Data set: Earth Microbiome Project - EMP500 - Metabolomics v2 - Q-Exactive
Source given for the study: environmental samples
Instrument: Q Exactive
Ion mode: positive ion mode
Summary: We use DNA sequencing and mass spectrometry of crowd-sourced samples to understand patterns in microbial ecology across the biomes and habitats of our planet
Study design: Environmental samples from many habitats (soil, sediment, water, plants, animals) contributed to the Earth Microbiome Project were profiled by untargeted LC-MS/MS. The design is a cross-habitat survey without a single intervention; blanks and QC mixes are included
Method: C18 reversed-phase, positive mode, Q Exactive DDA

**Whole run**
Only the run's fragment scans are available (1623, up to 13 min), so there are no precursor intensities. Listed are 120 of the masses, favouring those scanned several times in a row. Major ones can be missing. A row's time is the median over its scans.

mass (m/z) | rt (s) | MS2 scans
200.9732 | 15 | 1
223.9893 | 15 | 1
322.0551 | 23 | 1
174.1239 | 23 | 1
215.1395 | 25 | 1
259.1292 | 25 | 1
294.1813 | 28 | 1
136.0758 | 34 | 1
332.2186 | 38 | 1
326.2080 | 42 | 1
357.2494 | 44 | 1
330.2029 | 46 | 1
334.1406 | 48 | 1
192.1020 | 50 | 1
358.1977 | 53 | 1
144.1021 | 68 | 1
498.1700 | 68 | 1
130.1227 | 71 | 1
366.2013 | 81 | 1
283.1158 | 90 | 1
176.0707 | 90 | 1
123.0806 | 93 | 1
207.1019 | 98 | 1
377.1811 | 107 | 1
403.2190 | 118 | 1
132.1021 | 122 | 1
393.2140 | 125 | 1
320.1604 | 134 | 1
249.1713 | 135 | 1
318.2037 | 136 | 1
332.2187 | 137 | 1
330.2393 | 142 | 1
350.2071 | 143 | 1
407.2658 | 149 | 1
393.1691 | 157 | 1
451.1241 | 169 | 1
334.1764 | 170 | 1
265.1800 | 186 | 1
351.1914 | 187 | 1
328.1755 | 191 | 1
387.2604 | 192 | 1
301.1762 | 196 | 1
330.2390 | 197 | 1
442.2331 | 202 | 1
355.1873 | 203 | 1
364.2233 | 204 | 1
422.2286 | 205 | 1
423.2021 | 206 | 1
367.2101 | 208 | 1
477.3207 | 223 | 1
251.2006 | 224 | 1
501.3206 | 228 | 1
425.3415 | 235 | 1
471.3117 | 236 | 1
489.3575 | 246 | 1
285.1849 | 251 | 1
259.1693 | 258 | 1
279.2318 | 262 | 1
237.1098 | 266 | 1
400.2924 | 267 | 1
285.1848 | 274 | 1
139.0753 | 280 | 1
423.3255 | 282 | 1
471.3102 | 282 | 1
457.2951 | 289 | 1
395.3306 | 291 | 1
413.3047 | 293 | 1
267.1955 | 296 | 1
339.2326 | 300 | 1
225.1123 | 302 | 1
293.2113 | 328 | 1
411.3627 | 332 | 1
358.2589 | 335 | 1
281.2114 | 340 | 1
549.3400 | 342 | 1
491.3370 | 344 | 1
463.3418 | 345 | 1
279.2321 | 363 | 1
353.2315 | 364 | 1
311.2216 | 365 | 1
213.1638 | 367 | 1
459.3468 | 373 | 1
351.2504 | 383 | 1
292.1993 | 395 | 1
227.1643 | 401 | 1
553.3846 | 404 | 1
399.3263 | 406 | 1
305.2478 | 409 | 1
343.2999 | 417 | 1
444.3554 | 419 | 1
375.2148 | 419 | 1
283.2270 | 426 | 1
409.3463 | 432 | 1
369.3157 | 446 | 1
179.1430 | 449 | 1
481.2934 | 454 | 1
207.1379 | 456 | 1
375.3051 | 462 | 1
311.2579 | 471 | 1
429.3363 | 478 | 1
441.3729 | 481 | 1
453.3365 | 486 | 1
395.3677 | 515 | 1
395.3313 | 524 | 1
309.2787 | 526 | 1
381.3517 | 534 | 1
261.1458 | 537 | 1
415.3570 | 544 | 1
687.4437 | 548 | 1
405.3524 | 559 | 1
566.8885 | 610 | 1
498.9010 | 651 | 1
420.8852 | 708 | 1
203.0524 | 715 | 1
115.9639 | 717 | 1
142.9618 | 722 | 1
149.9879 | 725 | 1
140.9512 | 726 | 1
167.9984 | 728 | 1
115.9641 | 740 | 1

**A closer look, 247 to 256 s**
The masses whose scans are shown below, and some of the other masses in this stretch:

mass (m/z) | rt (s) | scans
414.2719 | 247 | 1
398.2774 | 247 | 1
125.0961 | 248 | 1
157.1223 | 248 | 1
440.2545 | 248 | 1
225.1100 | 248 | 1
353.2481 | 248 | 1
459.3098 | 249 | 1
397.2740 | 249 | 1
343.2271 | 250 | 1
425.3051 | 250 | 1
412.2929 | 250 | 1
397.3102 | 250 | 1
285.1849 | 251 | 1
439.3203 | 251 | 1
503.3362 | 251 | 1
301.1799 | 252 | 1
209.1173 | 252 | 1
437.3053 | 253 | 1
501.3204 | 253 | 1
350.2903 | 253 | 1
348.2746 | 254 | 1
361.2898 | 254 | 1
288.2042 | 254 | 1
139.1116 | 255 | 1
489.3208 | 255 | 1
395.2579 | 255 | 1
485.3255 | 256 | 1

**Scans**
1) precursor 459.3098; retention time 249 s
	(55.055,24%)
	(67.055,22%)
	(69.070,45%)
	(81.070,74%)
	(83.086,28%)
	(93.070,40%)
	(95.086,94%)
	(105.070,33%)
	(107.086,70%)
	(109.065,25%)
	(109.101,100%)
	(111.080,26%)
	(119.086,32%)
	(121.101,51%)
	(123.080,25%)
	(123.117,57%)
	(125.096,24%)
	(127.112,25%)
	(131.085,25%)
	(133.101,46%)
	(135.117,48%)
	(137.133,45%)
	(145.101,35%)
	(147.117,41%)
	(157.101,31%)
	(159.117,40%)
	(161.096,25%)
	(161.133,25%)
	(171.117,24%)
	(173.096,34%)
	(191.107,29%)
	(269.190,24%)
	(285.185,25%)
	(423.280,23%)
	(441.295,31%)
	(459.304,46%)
Ion formula C28H43O5+; adduct and structure open.
Peak formulas, by exact mass:
  55.055 C4H7+
  67.055 C5H7+
  69.070 C5H9+
  81.070 C6H9+
  83.086 C6H11+
  93.070 C7H9+
  95.086 C7H11+
  105.070 C8H9+
  107.086 C8H11+
  109.065 C7H9O+
  109.101 C8H13+
  111.080 C7H11O+
  119.086 C9H11+
  123.080 C8H11O+
  123.117 C9H15+
  125.096 C8H13O+
  127.112 C8H15O+
  137.133 C10H17+
  157.101 C12H13+
  161.096 C11H13O+
  161.133 C12H17+
  171.117 C13H15+
  173.096 C12H13O+
  191.107 C12H15O2+
  269.190 C19H25O+ (C9H18O4 lost)
  285.185 C19H25O2+ (C9H18O3 lost)

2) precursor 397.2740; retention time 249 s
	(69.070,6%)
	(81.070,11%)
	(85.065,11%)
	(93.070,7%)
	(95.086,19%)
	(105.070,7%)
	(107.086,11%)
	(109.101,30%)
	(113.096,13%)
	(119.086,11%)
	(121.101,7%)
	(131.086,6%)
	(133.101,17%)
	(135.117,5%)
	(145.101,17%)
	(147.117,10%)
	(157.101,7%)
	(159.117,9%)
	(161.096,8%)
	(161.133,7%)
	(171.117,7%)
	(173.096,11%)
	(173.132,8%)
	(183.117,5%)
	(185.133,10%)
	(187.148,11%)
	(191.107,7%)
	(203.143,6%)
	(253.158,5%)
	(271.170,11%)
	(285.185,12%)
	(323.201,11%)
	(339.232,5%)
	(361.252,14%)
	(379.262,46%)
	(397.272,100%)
Ion formula C26H37O3+; adduct and structure open.
Peak formulas, by exact mass:
  69.070 C5H9+
  81.070 C6H9+
  85.065 C5H9O+
  93.070 C7H9+
  95.086 C7H11+
  105.070 C8H9+
  107.086 C8H11+
  109.101 C8H13+
  113.096 C7H13O+
  119.086 C9H11+
  157.101 C12H13+
  161.096 C11H13O+
  161.133 C12H17+
  171.117 C13H15+
  173.096 C12H13O+
  173.132 C13H17+
  183.117 C14H15+
  185.133 C14H17+
  187.148 C14H19+
  191.107 C12H15O2+
  203.143 C14H19O+ (C12H18O2 lost)
  253.158 C18H21O+ (C8H16O2 lost)
  271.170 C18H23O2+ (C8H14O lost)
  285.185 C19H25O2+ (C7H12O lost)
  323.201 C22H27O2+ (C4H10O lost)
  339.232 C23H31O2+ (C3H6O lost)
  361.252 C26H33O+ (2 H2O lost)
  379.262 C26H35O2+ (H2O lost)
  397.272 precursor

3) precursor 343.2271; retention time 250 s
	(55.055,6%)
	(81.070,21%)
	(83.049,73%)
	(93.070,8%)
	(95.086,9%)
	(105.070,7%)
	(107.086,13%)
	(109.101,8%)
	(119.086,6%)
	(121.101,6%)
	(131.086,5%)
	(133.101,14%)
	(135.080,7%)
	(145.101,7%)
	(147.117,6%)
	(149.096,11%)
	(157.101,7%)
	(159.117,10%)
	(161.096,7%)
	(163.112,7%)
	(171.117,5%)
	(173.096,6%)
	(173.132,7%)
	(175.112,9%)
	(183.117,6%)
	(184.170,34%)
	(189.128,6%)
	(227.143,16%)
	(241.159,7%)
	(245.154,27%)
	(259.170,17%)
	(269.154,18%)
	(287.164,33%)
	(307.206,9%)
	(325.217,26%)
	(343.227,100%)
Ion formula C22H31O3+; adduct and structure open.
Peak formulas, by exact mass:
  55.055 C4H7+
  81.070 C6H9+
  83.049 C5H7O+
  93.070 C7H9+
  95.086 C7H11+
  105.070 C8H9+
  107.086 C8H11+
  109.101 C8H13+
  119.086 C9H11+
  135.080 C9H11O+
  149.096 C10H13O+ (C12H18O2 lost)
  157.101 C12H13+ (C10H18O3 lost)
  161.096 C11H13O+ (C11H18O2 lost)
  163.112 C11H15O+ (C11H16O2 lost)
  171.117 C13H15+ (C9H16O3 lost)
  173.096 C12H13O+ (C10H18O2 lost)
  173.132 C13H17+ (C9H14O3 lost)
  175.112 C12H15O+ (C10H16O2 lost)
  183.117 C14H15+ (C8H16O3 lost)
  189.128 C13H17O+ (C9H14O2 lost)
  227.143 C16H19O+ (C6H12O2 lost)
  241.159 C17H21O+ (C5H10O2 lost)
  245.154 C16H21O2+ (C6H10O lost)
  259.170 C17H23O2+ (C5H8O lost)
  269.154 C18H21O2+ (C4H10O lost)
  287.164 C18H23O3+ (C4H8 lost)
  307.206 C22H27O+ (2 H2O lost)
  325.217 C22H29O2+ (H2O lost)
  343.227 precursor

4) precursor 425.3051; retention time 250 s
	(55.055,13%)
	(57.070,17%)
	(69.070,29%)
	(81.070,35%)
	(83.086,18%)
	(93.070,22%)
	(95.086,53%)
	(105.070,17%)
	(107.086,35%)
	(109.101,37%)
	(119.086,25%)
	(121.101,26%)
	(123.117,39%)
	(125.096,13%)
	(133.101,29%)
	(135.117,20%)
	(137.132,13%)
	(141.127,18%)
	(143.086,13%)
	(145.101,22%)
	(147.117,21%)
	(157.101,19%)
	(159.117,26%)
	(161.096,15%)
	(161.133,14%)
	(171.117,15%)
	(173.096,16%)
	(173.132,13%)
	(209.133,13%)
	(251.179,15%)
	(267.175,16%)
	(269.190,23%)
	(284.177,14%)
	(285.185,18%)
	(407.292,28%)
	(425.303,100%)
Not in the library, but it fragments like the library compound (CC(=CCCC(C)C1CCC2(C)C3=CCC4C(C)(C)C(=O)CCC4(C)C3CCC12C)C(=O)O) offset by -30.0470 = -C2H6. So [M+H]+ of C28H40O3. The scaffold is a hypothesis.
Peak formulas, by exact mass:
  55.055 C4H7+
  69.070 C5H9+
  81.070 C6H9+
  83.086 C6H11+
  93.070 C7H9+
  95.086 C7H11+
  105.070 C8H9+
  107.086 C8H11+
  109.101 C8H13+
  119.086 C9H11+
  123.117 C9H15+
  137.132 C10H17+
  143.086 C11H11+
  157.101 C12H13+
  161.096 C11H13O+
  161.133 C12H17+
  171.117 C13H15+
  173.132 C13H17+
  425.303 precursor

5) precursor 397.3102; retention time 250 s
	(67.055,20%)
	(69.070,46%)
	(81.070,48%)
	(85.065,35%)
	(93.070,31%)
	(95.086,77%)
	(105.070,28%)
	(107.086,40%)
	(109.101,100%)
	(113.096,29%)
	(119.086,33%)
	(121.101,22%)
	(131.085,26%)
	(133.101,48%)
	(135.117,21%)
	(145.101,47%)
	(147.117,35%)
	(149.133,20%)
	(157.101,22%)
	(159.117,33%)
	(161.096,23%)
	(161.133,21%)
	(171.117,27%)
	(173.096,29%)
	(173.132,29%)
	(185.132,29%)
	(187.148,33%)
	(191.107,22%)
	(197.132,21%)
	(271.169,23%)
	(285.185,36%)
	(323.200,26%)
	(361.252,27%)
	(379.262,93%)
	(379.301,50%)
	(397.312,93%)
Ion formula C27H41O2+; adduct and structure open. Class: Steroids and steroid derivatives.
Peak formulas, by exact mass:
  67.055 C5H7+
  69.070 C5H9+
  81.070 C6H9+
  85.065 C5H9O+
  93.070 C7H9+
  95.086 C7H11+
  105.070 C8H9+
  107.086 C8H11+
  109.101 C8H13+
  113.096 C7H13O+
  119.086 C9H11+
  149.133 C11H17+
  157.101 C12H13+
  161.096 C11H13O+
  161.133 C12H17+
  171.117 C13H15+
  173.096 C12H13O+
  173.132 C13H17+
  185.132 C14H17+
  187.148 C14H19+
  191.107 C12H15O2+
  197.132 C15H17+
  271.169 C18H23O2+ (C9H18 lost)
  285.185 C19H25O2+ (C8H16 lost)
  397.312 precursor

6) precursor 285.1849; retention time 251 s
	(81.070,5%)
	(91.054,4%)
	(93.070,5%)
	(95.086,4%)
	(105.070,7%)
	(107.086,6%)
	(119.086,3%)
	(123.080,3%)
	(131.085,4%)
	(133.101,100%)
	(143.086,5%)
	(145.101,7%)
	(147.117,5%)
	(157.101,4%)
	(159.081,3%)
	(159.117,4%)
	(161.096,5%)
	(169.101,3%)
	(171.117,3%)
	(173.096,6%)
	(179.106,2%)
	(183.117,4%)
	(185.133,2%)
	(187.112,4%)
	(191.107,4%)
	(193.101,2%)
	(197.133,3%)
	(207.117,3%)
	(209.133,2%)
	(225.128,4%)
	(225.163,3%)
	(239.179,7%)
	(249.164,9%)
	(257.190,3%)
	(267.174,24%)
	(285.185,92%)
Ion formula C19H25O2+; adduct and structure open.
Peak formulas, by exact mass:
  81.070 C6H9+
  91.054 C7H7+ (C12H18O2 lost)
  93.070 C7H9+ (C12H16O2 lost)
  105.070 C8H9+ (C11H16O2 lost)
  107.086 C8H11+ (C11H14O2 lost)
  143.086 C11H11+ (C8H14O2 lost)
  161.096 C11H13O+ (C8H12O lost)
  173.096 C12H13O+ (C7H12O lost)
  183.117 C14H15+ (C5H10O2 lost)
  225.128 C16H17O+ (C3H8O lost)
  239.179 C18H23+ (CH2O2 lost)
  249.164 C19H21+ (2 H2O lost)
  267.174 C19H23O+ (H2O lost)
  285.185 precursor

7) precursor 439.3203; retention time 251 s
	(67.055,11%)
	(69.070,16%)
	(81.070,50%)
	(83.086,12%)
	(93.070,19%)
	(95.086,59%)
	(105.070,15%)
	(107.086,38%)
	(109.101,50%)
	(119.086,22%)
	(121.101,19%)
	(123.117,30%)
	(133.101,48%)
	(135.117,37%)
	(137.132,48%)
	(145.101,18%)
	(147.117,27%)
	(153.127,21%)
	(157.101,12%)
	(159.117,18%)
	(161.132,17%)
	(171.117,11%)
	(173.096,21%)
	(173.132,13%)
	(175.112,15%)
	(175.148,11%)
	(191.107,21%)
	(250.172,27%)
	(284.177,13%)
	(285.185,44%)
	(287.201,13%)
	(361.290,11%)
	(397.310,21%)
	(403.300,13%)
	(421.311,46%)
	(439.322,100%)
Ion formula C29H43O3+; adduct and structure open.
Peak formulas, by exact mass:
  67.055 C5H7+
  69.070 C5H9+
  81.070 C6H9+
  83.086 C6H11+
  93.070 C7H9+
  95.086 C7H11+
  105.070 C8H9+
  107.086 C8H11+
  109.101 C8H13+
  119.086 C9H11+
  123.117 C9H15+
  137.132 C10H17+
  153.127 C10H17O+
  157.101 C12H13+
  161.132 C12H17+
  171.117 C13H15+
  173.096 C12H13O+
  173.132 C13H17+
  175.112 C12H15O+
  175.148 C13H19+
  191.107 C12H15O2+
  250.172 C19H22+•
  284.177 C19H24O2+•
  285.185 C19H25O2+ (C10H18O lost)
  287.201 C19H27O2+ (C10H16O lost)
  361.290 C27H37+ (C2H6O3 lost)
  397.310 C27H41O2+ (C2H2O lost)
  403.300 C29H39O+ (2 H2O lost)
  421.311 C29H41O2+ (H2O lost)
  439.322 precursor

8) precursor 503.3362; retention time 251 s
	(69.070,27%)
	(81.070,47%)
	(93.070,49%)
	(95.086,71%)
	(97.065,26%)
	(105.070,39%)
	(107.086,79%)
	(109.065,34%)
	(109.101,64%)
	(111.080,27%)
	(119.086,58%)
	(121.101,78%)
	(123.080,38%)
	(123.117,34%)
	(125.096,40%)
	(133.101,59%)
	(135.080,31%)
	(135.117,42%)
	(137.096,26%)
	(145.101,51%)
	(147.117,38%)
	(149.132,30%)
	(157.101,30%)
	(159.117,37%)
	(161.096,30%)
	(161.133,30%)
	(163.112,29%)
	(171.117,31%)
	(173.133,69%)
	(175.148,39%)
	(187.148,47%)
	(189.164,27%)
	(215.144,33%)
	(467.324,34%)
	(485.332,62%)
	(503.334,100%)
Ion formula C30H47O6+; adduct and structure open.
Peak formulas, by exact mass:
  69.070 C5H9+
  81.070 C6H9+
  93.070 C7H9+
  95.086 C7H11+
  97.065 C6H9O+
  105.070 C8H9+
  107.086 C8H11+
  109.065 C7H9O+
  109.101 C8H13+
  111.080 C7H11O+
  119.086 C9H11+
  123.080 C8H11O+
  123.117 C9H15+
  125.096 C8H13O+
  135.080 C9H11O+
  137.096 C9H13O+
  149.132 C11H17+
  157.101 C12H13+
  161.096 C11H13O+
  161.133 C12H17+
  163.112 C11H15O+
  171.117 C13H15+
  173.133 C13H17+
  175.148 C13H19+
  187.148 C14H19+
  189.164 C14H21+
  215.144 C15H19O+
  503.334 precursor

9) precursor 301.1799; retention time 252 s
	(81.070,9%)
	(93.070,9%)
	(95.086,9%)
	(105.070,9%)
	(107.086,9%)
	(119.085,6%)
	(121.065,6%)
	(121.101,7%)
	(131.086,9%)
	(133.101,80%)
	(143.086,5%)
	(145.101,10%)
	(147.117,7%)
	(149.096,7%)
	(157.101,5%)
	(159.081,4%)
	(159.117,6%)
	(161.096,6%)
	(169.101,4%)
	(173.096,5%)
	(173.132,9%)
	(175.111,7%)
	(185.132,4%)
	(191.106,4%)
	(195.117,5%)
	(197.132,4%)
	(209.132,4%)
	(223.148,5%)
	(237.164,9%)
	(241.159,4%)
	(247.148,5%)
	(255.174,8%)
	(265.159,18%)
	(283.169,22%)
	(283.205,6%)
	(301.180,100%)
Ion formula C19H25O3+; adduct and structure open.
Peak formulas, by exact mass:
  81.070 C6H9+
  93.070 C7H9+
  95.086 C7H11+
  105.070 C8H9+ (C11H16O3 lost)
  107.086 C8H11+ (C11H14O3 lost)
  119.085 C9H11+ (C10H14O3 lost)
  121.065 C8H9O+ (C11H16O2 lost)
  143.086 C11H11+ (C8H14O3 lost)
  149.096 C10H13O+ (C9H12O2 lost)
  157.101 C12H13+ (C7H12O3 lost)
  159.081 C11H11O+ (C8H14O2 lost)
  161.096 C11H13O+ (C8H12O2 lost)
  169.101 C13H13+ (C6H12O3 lost)
  173.096 C12H13O+ (C7H12O2 lost)
  173.132 C13H17+ (C6H8O3 lost)
  175.111 C12H15O+ (C7H10O2 lost)
  185.132 C14H17+ (C5H8O3 lost)
  191.106 C12H15O2+ (C7H10O lost)
  195.117 C15H15+ (C4H10O3 lost)
  197.132 C15H17+ (C4H8O3 lost)
  209.132 C16H17+ (C3H8O3 lost)
  223.148 C17H19+ (C2H6O3 lost)
  237.164 C18H21+ (CH2O2 + H2O lost)
  241.159 C17H21O+ (C2H4O2 lost)
  247.148 C19H19+ (3 H2O lost)
  255.174 C18H23O+ (CH2O2 lost)
  265.159 C19H21O+ (2 H2O lost)
  283.169 C19H23O2+ (H2O lost)
  301.180 precursor

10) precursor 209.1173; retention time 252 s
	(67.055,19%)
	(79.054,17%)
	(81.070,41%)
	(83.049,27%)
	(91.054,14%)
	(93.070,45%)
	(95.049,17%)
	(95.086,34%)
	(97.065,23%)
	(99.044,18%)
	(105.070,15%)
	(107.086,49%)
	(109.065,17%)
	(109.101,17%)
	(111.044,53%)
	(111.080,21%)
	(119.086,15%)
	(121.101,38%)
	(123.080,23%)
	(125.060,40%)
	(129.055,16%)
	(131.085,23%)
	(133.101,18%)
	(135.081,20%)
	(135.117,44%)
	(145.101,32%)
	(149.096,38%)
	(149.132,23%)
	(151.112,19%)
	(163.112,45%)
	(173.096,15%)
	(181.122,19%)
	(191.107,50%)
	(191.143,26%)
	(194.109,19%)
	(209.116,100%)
Ion formula C12H17O3+; adduct and structure open.
Peak formulas, by exact mass:
  67.055 C5H7+ (C7H10O3 lost)
  79.054 C6H7+ (C6H10O3 lost)
  81.070 C6H9+ (C6H8O3 lost)
  83.049 C5H7O+ (C7H10O2 lost)
  91.054 C7H7+ (C5H10O3 lost)
  93.070 C7H9+ (C5H8O3 lost)
  95.049 C6H7O+ (C6H10O2 lost)
  95.086 C7H11+ (C5H6O3 lost)
  97.065 C6H9O+ (C6H8O2 lost)
  99.044 C5H7O2+ (C7H10O lost)
  105.070 C8H9+ (C4H8O3 lost)
  107.086 C8H11+ (C4H6O3 lost)
  109.065 C7H9O+ (C5H8O2 lost)
  109.101 C8H13+ (C4H4O3 lost)
  111.044 C6H7O2+ (C6H10O lost)
  111.080 C7H11O+ (C5H6O2 lost)
  119.086 C9H11+ (C3H6O3 lost)
  123.080 C8H11O+ (C4H6O2 lost)
  125.060 C7H9O2+ (C5H8O lost)
  129.055 C6H9O3+ (C6H8 lost)
  135.081 C9H11O+ (C3H6O2 lost)
  149.096 C10H13O+ (C2H4O2 lost)
  151.112 C10H15O+ (C2H2O2 lost)
  163.112 C11H15O+ (CH2O2 lost)
  173.096 C12H13O+ (2 H2O lost)
  181.122 C11H17O2+ (CO lost)
  191.107 C12H15O2+ (H2O lost)
  209.116 precursor

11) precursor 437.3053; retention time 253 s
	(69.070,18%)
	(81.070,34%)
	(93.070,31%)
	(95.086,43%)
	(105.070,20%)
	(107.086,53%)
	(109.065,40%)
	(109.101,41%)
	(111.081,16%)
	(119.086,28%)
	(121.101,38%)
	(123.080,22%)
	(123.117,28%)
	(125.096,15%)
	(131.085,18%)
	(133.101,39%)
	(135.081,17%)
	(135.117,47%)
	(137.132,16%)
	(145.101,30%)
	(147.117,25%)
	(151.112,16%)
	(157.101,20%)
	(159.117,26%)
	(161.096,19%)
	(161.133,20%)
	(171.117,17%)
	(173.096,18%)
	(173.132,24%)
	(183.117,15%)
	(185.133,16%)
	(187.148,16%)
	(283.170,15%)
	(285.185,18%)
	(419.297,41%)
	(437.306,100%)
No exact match. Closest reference: enoxolone, CC1(C(=O)O)CCC2(C)CCC3(C)C(=CC(=O)C4C5(C)CCC(O)C(C)(C)C5CCC43C)C2C1 ([M+H-H2O]+ 453.3363), shifted by -16.0313 (-CH4). Ion formula C29H41O3+. The link is tentative.
Peak formulas, by exact mass:
  69.070 C5H9+
  81.070 C6H9+
  93.070 C7H9+
  95.086 C7H11+
  105.070 C8H9+
  107.086 C8H11+
  109.065 C7H9O+
  109.101 C8H13+
  119.086 C9H11+
  123.117 C9H15+
  135.081 C9H11O+
  157.101 C12H13+
  161.096 C11H13O+
  161.133 C12H17+
  171.117 C13H15+
  173.132 C13H17+
  183.117 C14H15+
  185.133 C14H17+
  187.148 C14H19+
  437.306 precursor

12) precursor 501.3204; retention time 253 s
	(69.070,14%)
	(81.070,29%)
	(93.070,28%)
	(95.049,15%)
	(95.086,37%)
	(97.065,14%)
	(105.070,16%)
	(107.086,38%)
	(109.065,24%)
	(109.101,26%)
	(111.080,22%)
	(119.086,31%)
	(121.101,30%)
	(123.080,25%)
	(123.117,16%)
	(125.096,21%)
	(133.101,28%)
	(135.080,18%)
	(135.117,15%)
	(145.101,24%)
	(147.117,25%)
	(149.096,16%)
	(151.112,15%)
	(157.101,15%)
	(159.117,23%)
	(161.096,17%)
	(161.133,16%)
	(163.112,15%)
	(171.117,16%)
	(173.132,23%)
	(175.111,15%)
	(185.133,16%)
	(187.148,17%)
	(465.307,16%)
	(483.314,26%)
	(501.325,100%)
Level 3: related to the [M+H]+ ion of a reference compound, CC1(C(=O)O)CCC2(C)CCC3(C)C(=C2C1)CC(=O)C1C2(C)CCC(=O)C(C)(C)C2CCC13C, with +O2 (+31.9898 Da). That gives C30H44O6 ([M+H]+). The link is tentative.
Peak formulas, by exact mass:
  69.070 C5H9+
  81.070 C6H9+
  93.070 C7H9+
  95.086 C7H11+
  105.070 C8H9+
  107.086 C8H11+
  109.065 C7H9O+
  109.101 C8H13+
  119.086 C9H11+
  123.080 C8H11O+
  123.117 C9H15+
  135.080 C9H11O+
  149.096 C10H13O+
  157.101 C12H13+
  161.096 C11H13O+
  161.133 C12H17+
  163.112 C11H15O+
  171.117 C13H15+
  173.132 C13H17+
  175.111 C12H15O+
  187.148 C14H19+
  501.325 precursor

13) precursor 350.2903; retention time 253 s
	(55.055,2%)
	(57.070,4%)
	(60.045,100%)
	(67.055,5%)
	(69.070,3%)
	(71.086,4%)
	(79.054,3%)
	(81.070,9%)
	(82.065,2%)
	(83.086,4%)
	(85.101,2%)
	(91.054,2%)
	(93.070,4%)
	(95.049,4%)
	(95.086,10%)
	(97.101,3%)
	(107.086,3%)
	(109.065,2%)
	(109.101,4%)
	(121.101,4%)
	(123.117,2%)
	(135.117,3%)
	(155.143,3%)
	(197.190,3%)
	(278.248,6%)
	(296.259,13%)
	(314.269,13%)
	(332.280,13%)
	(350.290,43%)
Ion formula C18H40NO5+; adduct and structure open.
Peak formulas, by exact mass:
  57.070 C4H9+
  60.045 C2H6NO+
  67.055 C5H7+
  71.086 C5H11+
  81.070 C6H9+
  93.070 C7H9+
  95.086 C7H11+
  278.248 C18H32NO+
  296.259 C18H34NO2+ (3 H2O lost)
  314.269 C18H36NO3+ (2 H2O lost)
  332.280 C18H38NO4+ (H2O lost)
  350.290 precursor

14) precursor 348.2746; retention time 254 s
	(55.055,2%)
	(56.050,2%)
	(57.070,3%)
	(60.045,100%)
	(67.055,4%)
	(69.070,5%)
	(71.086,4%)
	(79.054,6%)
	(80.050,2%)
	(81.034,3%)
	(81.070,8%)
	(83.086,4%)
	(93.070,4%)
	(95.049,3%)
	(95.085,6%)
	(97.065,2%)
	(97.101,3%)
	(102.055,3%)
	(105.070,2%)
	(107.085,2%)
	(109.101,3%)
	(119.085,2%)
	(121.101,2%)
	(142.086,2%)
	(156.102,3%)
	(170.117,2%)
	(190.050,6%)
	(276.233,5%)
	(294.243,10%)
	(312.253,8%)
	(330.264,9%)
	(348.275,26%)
Ion formula C18H38NO5+; adduct and structure open.
Peak formulas, by exact mass:
  60.045 C2H6NO+
  69.070 C5H9+
  79.054 C6H7+
  81.070 C6H9+
  83.086 C6H11+
  93.070 C7H9+
  95.085 C7H11+
  276.233 C18H30NO+
  294.243 C18H32NO2+ (3 H2O lost)
  312.253 C18H34NO3+ (2 H2O lost)
  330.264 C18H36NO4+ (H2O lost)
  348.275 precursor

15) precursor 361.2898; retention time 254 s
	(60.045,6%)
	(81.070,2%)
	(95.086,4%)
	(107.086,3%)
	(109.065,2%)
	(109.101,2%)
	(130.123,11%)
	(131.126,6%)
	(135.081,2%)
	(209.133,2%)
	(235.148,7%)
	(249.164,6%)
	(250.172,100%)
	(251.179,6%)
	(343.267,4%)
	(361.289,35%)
Fragments with one fitting formula: 130.123 C7H16NO+, 60.045 C2H6NO+. Formula: undetermined. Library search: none.

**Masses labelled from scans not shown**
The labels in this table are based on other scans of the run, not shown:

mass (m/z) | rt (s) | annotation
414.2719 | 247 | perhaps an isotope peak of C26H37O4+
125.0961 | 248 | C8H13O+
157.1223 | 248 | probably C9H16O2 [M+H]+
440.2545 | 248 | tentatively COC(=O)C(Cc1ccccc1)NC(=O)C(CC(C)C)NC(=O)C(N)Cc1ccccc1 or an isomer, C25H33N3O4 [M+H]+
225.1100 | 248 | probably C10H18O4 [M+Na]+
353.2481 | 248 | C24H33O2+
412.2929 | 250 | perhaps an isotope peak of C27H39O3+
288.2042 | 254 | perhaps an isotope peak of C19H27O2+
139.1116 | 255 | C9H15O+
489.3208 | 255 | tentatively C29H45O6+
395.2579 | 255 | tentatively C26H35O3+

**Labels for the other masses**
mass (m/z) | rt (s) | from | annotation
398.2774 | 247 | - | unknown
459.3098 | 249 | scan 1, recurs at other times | C28H43O5+ (perhaps background, or a peak's tail)
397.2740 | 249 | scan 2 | C26H37O3+
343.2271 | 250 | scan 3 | C22H31O3+
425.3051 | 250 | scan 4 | probably C28H40O3 [M+H]+
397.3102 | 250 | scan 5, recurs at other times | C27H41O2+ (perhaps background, or a peak's tail)
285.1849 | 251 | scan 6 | C19H25O2+
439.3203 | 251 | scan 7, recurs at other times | C29H43O3+ (perhaps background, or a peak's tail)
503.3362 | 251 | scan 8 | C30H47O6+
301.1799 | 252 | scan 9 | C19H25O3+
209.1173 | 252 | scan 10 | C12H17O3+
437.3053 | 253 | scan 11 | C29H41O3+
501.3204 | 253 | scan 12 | probably C30H44O6 [M+H]+
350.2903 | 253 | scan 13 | C18H40NO5+
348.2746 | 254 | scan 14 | C18H38NO5+
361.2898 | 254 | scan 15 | unknown
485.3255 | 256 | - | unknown